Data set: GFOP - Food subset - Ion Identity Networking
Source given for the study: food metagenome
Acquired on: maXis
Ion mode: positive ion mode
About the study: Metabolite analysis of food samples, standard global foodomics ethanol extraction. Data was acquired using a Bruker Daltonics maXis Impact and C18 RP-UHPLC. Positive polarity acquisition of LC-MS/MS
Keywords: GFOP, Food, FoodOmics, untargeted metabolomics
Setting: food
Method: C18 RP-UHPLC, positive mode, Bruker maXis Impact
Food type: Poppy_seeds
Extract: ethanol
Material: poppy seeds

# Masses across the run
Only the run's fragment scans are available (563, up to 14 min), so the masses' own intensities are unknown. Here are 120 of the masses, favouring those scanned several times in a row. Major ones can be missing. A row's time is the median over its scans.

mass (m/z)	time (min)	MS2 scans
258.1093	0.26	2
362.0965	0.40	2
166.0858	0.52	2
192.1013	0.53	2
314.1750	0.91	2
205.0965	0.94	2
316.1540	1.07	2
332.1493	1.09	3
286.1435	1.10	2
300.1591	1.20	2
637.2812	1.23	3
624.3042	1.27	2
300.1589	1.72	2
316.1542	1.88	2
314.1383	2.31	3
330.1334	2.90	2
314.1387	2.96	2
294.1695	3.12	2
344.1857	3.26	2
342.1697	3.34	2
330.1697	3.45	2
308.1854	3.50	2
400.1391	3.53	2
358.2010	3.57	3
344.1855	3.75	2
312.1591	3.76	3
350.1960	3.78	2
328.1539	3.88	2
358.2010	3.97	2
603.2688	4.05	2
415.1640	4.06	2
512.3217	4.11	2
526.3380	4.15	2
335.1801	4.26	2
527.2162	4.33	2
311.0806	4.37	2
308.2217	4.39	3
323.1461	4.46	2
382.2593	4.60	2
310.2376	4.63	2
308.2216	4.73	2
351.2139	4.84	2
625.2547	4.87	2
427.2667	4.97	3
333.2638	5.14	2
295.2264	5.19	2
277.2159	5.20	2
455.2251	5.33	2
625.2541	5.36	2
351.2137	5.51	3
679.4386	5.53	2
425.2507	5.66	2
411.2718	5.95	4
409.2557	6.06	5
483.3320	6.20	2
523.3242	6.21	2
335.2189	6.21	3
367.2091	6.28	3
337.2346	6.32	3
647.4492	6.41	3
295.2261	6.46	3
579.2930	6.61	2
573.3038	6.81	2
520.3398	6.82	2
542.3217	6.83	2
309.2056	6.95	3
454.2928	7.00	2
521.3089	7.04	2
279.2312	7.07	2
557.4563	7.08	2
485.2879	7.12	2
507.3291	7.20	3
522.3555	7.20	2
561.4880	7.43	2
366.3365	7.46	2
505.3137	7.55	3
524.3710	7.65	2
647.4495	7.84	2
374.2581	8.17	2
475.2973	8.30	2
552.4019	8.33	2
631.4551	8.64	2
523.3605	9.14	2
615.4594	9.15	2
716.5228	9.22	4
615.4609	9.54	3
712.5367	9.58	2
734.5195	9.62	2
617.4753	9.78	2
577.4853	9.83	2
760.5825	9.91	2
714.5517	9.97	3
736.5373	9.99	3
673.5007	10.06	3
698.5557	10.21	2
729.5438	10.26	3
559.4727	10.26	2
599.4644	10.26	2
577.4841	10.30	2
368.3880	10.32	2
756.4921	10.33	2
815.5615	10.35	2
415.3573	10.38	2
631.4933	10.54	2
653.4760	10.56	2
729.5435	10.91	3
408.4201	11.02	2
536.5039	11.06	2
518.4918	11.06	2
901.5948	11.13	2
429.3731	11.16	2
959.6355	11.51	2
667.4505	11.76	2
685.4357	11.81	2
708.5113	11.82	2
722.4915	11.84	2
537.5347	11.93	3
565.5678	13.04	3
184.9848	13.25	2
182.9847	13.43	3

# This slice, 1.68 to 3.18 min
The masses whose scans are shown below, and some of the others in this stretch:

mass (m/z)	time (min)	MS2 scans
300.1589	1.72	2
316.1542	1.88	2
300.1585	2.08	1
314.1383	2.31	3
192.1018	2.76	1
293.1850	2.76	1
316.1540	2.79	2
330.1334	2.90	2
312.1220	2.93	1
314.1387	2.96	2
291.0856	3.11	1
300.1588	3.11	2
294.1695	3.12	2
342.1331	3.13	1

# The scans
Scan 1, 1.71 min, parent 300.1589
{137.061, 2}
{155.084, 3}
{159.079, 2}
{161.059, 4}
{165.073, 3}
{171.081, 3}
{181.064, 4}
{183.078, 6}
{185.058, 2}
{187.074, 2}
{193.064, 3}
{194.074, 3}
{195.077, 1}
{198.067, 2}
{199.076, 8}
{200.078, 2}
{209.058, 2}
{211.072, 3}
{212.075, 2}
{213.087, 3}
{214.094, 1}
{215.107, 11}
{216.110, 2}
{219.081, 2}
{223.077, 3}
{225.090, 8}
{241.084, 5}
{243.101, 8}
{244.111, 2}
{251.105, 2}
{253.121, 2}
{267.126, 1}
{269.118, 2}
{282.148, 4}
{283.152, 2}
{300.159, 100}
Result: Codeine, C18H21NO3, [M+H]+, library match (level 2). SMILES COc1ccc2c3c1OC1C(O)C=CC4C(C2)N(C)CCC341

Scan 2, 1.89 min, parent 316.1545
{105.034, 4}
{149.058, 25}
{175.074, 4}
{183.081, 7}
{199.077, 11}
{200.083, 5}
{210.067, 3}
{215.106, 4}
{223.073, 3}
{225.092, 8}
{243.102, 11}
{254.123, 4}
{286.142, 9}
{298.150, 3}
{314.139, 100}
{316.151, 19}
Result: Composition C18H22NO4+; not identified further.

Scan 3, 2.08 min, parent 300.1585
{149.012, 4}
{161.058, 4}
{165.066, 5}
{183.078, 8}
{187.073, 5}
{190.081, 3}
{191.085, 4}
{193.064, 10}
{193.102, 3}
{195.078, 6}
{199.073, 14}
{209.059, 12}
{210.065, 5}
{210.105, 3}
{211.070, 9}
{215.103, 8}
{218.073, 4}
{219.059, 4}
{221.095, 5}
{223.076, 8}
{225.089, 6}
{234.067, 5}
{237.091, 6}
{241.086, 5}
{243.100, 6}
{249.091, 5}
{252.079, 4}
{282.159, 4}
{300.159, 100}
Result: Composition C18H22NO3+; not identified further.

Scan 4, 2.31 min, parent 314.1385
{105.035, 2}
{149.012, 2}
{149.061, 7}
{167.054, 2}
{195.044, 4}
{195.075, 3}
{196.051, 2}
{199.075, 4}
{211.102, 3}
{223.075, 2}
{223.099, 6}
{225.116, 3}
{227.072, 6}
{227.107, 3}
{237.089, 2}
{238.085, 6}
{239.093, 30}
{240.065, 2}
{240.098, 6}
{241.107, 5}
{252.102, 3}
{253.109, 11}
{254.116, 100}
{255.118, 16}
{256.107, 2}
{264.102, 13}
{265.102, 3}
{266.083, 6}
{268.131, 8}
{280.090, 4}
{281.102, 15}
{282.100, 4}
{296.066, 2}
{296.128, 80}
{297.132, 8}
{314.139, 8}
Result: C18H19NO4, [M+H]+: 14-Hydroxycodeinone or an isomer (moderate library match). COc1ccc2c3c1OC1C(=O)C=CC4(O)C(C2)N(C)CCC314

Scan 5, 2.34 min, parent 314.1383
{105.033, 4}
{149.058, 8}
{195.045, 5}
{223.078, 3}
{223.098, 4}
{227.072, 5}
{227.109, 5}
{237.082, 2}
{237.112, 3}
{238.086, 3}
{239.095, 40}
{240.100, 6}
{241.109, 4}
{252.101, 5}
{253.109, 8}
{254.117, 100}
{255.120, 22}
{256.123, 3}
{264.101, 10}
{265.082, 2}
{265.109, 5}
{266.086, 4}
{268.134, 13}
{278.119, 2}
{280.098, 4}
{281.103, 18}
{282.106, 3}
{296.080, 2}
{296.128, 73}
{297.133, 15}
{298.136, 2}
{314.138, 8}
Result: C18H19NO4, [M+H]+: 14-Hydroxycodeinone or an isomer (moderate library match). COc1ccc2c3c1OC1C(=O)C=CC4(O)C(C2)N(C)CCC314

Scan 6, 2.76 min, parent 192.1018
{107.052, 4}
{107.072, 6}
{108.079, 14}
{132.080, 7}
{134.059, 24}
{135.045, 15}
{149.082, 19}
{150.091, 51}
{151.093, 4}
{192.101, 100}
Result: Composition C11H14NO2+; not identified further.

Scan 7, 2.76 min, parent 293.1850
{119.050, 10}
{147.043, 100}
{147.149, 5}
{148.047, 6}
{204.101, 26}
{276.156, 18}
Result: Ion C16H25N2O3+, likely [M+H]+ of C16H24N2O3; structure open.
Candidates for C16H24N2O3 [M+H]+, with the chance of each:
  O=C(C=Cc1ccc(O)cc1)NCCCCNCCCO (in silico) (0.07)
  NCCCCN(CCCO)C(=O)C=Cc1ccc(O)cc1 (in silico) (0.03)
  NCCCCNCCCOC(=O)C=Cc1ccc(O)cc1 (in silico) (0.03)
  other (0.87)

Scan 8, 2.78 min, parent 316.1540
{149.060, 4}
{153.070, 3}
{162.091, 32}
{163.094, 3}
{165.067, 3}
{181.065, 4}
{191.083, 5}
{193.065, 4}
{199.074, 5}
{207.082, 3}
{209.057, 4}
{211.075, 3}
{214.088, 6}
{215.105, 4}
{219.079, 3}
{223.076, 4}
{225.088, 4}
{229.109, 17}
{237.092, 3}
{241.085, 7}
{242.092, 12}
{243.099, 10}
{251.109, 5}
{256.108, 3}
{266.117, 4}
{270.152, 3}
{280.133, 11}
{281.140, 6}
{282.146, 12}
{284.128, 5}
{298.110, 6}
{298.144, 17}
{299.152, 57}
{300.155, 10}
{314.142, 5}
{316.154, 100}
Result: Ion C18H22NO4+, likely [M+H]+ of C18H21NO4; structure open.
Candidates for C18H21NO4 [M+H]+, with the chance of each:
  Codeine-N-oxide, COc1ccc2c3c1OC1C(O)C=CC4C(C2)[N+](C)([O-])CCC341 (0.30)
  COc1ccc2c3c1OC1C(O)C=CC4(CC[N+](C)([O-])C4C2)C31 (0.09)
  other (0.61)

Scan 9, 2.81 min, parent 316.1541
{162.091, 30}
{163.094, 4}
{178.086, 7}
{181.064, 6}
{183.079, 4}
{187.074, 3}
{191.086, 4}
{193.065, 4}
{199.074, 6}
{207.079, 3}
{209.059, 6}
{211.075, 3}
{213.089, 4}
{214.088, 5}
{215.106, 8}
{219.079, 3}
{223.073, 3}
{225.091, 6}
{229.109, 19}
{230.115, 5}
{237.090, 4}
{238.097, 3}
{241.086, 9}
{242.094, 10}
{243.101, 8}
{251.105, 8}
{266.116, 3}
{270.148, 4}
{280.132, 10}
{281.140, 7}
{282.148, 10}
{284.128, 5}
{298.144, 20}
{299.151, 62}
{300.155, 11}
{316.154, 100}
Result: Ion C18H22NO4+, likely [M+H]+ of C18H21NO4; structure open.
Candidates for C18H21NO4 [M+H]+, with the chance of each:
  Codeine-N-oxide, COc1ccc2c3c1OC1C(O)C=CC4C(C2)[N+](C)([O-])CCC341 (0.31)
  COc1ccc2c3c1OC1C(O)C=CC4(CC[N+](C)([O-])C4C2)C31 (0.09)
  other (0.60)

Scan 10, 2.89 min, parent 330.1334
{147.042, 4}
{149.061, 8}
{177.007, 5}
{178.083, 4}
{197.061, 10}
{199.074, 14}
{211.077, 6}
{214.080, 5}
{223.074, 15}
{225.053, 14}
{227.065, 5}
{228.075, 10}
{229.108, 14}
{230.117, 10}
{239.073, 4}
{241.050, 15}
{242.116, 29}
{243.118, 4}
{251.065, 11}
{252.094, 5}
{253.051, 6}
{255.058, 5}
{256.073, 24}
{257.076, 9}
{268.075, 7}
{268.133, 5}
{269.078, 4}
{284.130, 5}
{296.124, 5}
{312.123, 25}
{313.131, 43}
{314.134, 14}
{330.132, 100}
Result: Tentative composition C18H20NO5+.
Candidates for C18H19NO5 [M+H]+, with the chance of each:
  COC1=CC23CCC[N+]2([O-])CCc2cc4c(cc2C3C1=O)OCO4 (in silico) (0.11)
  CN1CCC23CCC(=O)C4(O)OC(CC142)c1cc2c(cc13)OCO2 (0.04)
  COc1ccc2c3c1OC1C(=O)C=CC4(O)C(C2)[N+](C)([O-])CCC314 (in silico) (0.03)
  other (0.82)

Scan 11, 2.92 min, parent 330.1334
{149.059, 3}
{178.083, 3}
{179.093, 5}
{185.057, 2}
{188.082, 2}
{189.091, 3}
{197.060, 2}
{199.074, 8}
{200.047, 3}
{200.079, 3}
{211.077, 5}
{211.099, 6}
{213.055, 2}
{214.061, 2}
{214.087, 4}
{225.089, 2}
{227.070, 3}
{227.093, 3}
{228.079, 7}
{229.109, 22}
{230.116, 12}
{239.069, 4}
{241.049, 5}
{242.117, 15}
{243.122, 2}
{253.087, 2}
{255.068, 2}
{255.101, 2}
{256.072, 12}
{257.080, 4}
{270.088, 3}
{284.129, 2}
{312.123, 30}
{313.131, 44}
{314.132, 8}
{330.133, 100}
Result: Tentative composition C18H20NO5+.
Candidates for C18H19NO5 [M+H]+, with the chance of each:
  COC1=CC23CCC[N+]2([O-])CCc2cc4c(cc2C3C1=O)OCO4 (in silico) (0.11)
  CN1CCC23CCC(=O)C4(O)OC(CC142)c1cc2c(cc13)OCO2 (0.04)
  COc1ccc2c3c1OC1C(=O)C=CC4(O)C(C2)[N+](C)([O-])CCC314 (in silico) (0.03)
  other (0.82)

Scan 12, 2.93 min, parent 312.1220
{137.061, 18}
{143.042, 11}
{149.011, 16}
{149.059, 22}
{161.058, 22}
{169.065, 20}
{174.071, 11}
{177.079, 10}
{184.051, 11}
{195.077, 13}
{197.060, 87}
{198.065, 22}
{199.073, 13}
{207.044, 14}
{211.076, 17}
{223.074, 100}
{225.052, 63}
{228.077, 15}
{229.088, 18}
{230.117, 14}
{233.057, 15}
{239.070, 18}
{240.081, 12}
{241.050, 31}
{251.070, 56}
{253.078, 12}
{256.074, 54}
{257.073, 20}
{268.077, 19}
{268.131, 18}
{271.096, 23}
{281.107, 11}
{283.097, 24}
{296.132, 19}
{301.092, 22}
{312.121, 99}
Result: Ion C18H18NO4+, likely [M+H]+ of C18H17NO4; structure open.

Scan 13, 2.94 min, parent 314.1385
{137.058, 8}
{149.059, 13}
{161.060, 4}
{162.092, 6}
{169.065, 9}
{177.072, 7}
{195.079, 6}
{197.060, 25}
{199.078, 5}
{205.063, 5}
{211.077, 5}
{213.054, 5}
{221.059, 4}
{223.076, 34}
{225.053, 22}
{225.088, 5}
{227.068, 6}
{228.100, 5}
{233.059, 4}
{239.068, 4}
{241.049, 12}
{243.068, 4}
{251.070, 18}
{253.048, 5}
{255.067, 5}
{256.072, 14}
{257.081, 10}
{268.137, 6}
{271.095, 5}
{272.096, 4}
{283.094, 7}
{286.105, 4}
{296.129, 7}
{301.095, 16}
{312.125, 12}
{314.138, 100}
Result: Precursor loses C3H9NO2 to 223.076. Ion C18H20NO4+, likely [M+H]+ of C18H19NO4; structure open.

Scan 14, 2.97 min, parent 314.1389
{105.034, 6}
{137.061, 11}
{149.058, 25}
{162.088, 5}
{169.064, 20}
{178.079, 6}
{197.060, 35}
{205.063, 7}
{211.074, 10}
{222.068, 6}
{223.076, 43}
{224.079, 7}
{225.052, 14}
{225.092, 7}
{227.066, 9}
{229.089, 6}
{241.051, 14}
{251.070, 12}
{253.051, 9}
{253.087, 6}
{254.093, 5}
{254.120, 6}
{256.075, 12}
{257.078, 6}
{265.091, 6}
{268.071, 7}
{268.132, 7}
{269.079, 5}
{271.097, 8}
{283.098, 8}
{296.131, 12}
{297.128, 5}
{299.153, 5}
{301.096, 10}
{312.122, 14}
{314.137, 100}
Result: Precursor loses CH2O2 to 268.132, C3H9NO2 to 223.076.

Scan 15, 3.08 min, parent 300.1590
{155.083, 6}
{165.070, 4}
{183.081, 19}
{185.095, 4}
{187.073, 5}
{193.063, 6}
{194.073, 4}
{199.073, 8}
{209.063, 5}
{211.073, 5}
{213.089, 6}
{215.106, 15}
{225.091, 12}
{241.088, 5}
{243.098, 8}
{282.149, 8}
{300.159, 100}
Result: Precursor loses H2O to 282.149. [M+H]+ of C18H21NO3; a weak lead is Codeine, COc1ccc2c3c1OC1C(O)C=CC4C(C2)N(C)CCC341 or something close to it.
Candidates for C18H21NO3 [M+H]+, with the chance of each:
  Codeine, COc1ccc2c3c1OC1C(O)C=CC4C(C2)N(C)CCC341 (0.28)
  Pseudocodeine, COc1ccc2c3c1OC1C=CC(O)C4C(C2)N(C)CCC314 (0.16)
  COC1=CC(O)C2Oc3cccc4c3C23CCN(C)C(C4)C13 (0.12)
  COc1cc2c(c3c1O3)CC1C3C=CC(O)CC23CCN1C (0.05)
  other (0.39)

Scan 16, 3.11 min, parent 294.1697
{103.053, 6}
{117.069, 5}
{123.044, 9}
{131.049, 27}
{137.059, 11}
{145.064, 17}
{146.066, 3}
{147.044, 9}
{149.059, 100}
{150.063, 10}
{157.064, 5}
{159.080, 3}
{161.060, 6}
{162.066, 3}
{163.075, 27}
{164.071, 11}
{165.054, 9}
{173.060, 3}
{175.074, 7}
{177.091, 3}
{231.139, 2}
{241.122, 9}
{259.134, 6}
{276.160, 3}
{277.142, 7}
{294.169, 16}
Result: Tentative composition C16H24NO4+.

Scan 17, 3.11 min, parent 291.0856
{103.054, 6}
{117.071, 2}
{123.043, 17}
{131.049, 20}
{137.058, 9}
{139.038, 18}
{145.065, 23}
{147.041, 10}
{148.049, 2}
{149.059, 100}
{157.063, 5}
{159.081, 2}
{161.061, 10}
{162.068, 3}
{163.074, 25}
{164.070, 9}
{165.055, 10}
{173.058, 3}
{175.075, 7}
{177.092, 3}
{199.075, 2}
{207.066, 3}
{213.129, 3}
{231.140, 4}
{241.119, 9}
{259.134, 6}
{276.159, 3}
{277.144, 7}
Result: Tentative composition C15H15O6+.
Candidates for C15H14O6 [M+H]+, with the chance of each:
  epicatechin, Oc1cc(O)c2c(c1)OC(c1ccc(O)c(O)c1)C(O)C2 (0.17)
  other (0.83)

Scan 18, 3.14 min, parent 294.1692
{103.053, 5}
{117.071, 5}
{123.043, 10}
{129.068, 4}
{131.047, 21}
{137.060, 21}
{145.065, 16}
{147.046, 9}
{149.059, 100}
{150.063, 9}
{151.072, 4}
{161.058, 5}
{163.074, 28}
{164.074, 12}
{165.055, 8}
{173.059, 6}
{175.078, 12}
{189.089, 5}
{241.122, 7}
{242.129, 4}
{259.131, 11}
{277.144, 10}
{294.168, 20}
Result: Precursor loses H2O + NH3 to 259.131. Tentative composition C16H24NO4+.

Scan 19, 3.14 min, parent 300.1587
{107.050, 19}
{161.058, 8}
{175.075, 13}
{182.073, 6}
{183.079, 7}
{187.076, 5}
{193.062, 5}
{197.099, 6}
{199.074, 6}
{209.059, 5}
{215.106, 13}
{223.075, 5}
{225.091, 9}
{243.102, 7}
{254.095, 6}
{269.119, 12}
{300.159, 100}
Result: Composition C18H22NO3+; not identified further.

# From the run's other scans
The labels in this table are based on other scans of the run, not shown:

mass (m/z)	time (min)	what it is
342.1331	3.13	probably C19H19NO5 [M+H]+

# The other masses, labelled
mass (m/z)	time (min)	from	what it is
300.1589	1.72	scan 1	putatively Codeine, C18H21NO3 [M+H]+
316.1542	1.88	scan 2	probably C18H22NO4+
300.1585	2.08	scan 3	probably C18H22NO3+
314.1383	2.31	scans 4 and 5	tentatively 14-Hydroxycodeinone or an isomer, C18H19NO4 [M+H]+
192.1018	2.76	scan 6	C11H14NO2+
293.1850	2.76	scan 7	probably C16H24N2O3 [M+H]+
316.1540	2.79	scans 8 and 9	probably C18H21NO4 [M+H]+
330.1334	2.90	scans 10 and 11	tentatively C18H20NO5+
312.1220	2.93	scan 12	probably C18H17NO4 [M+H]+
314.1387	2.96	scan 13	probably C18H19NO4 [M+H]+
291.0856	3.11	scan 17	tentatively C15H15O6+
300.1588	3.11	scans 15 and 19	tentatively Codeine or an isomer, C18H21NO3 [M+H]+
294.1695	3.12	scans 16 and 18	tentatively C16H24NO4+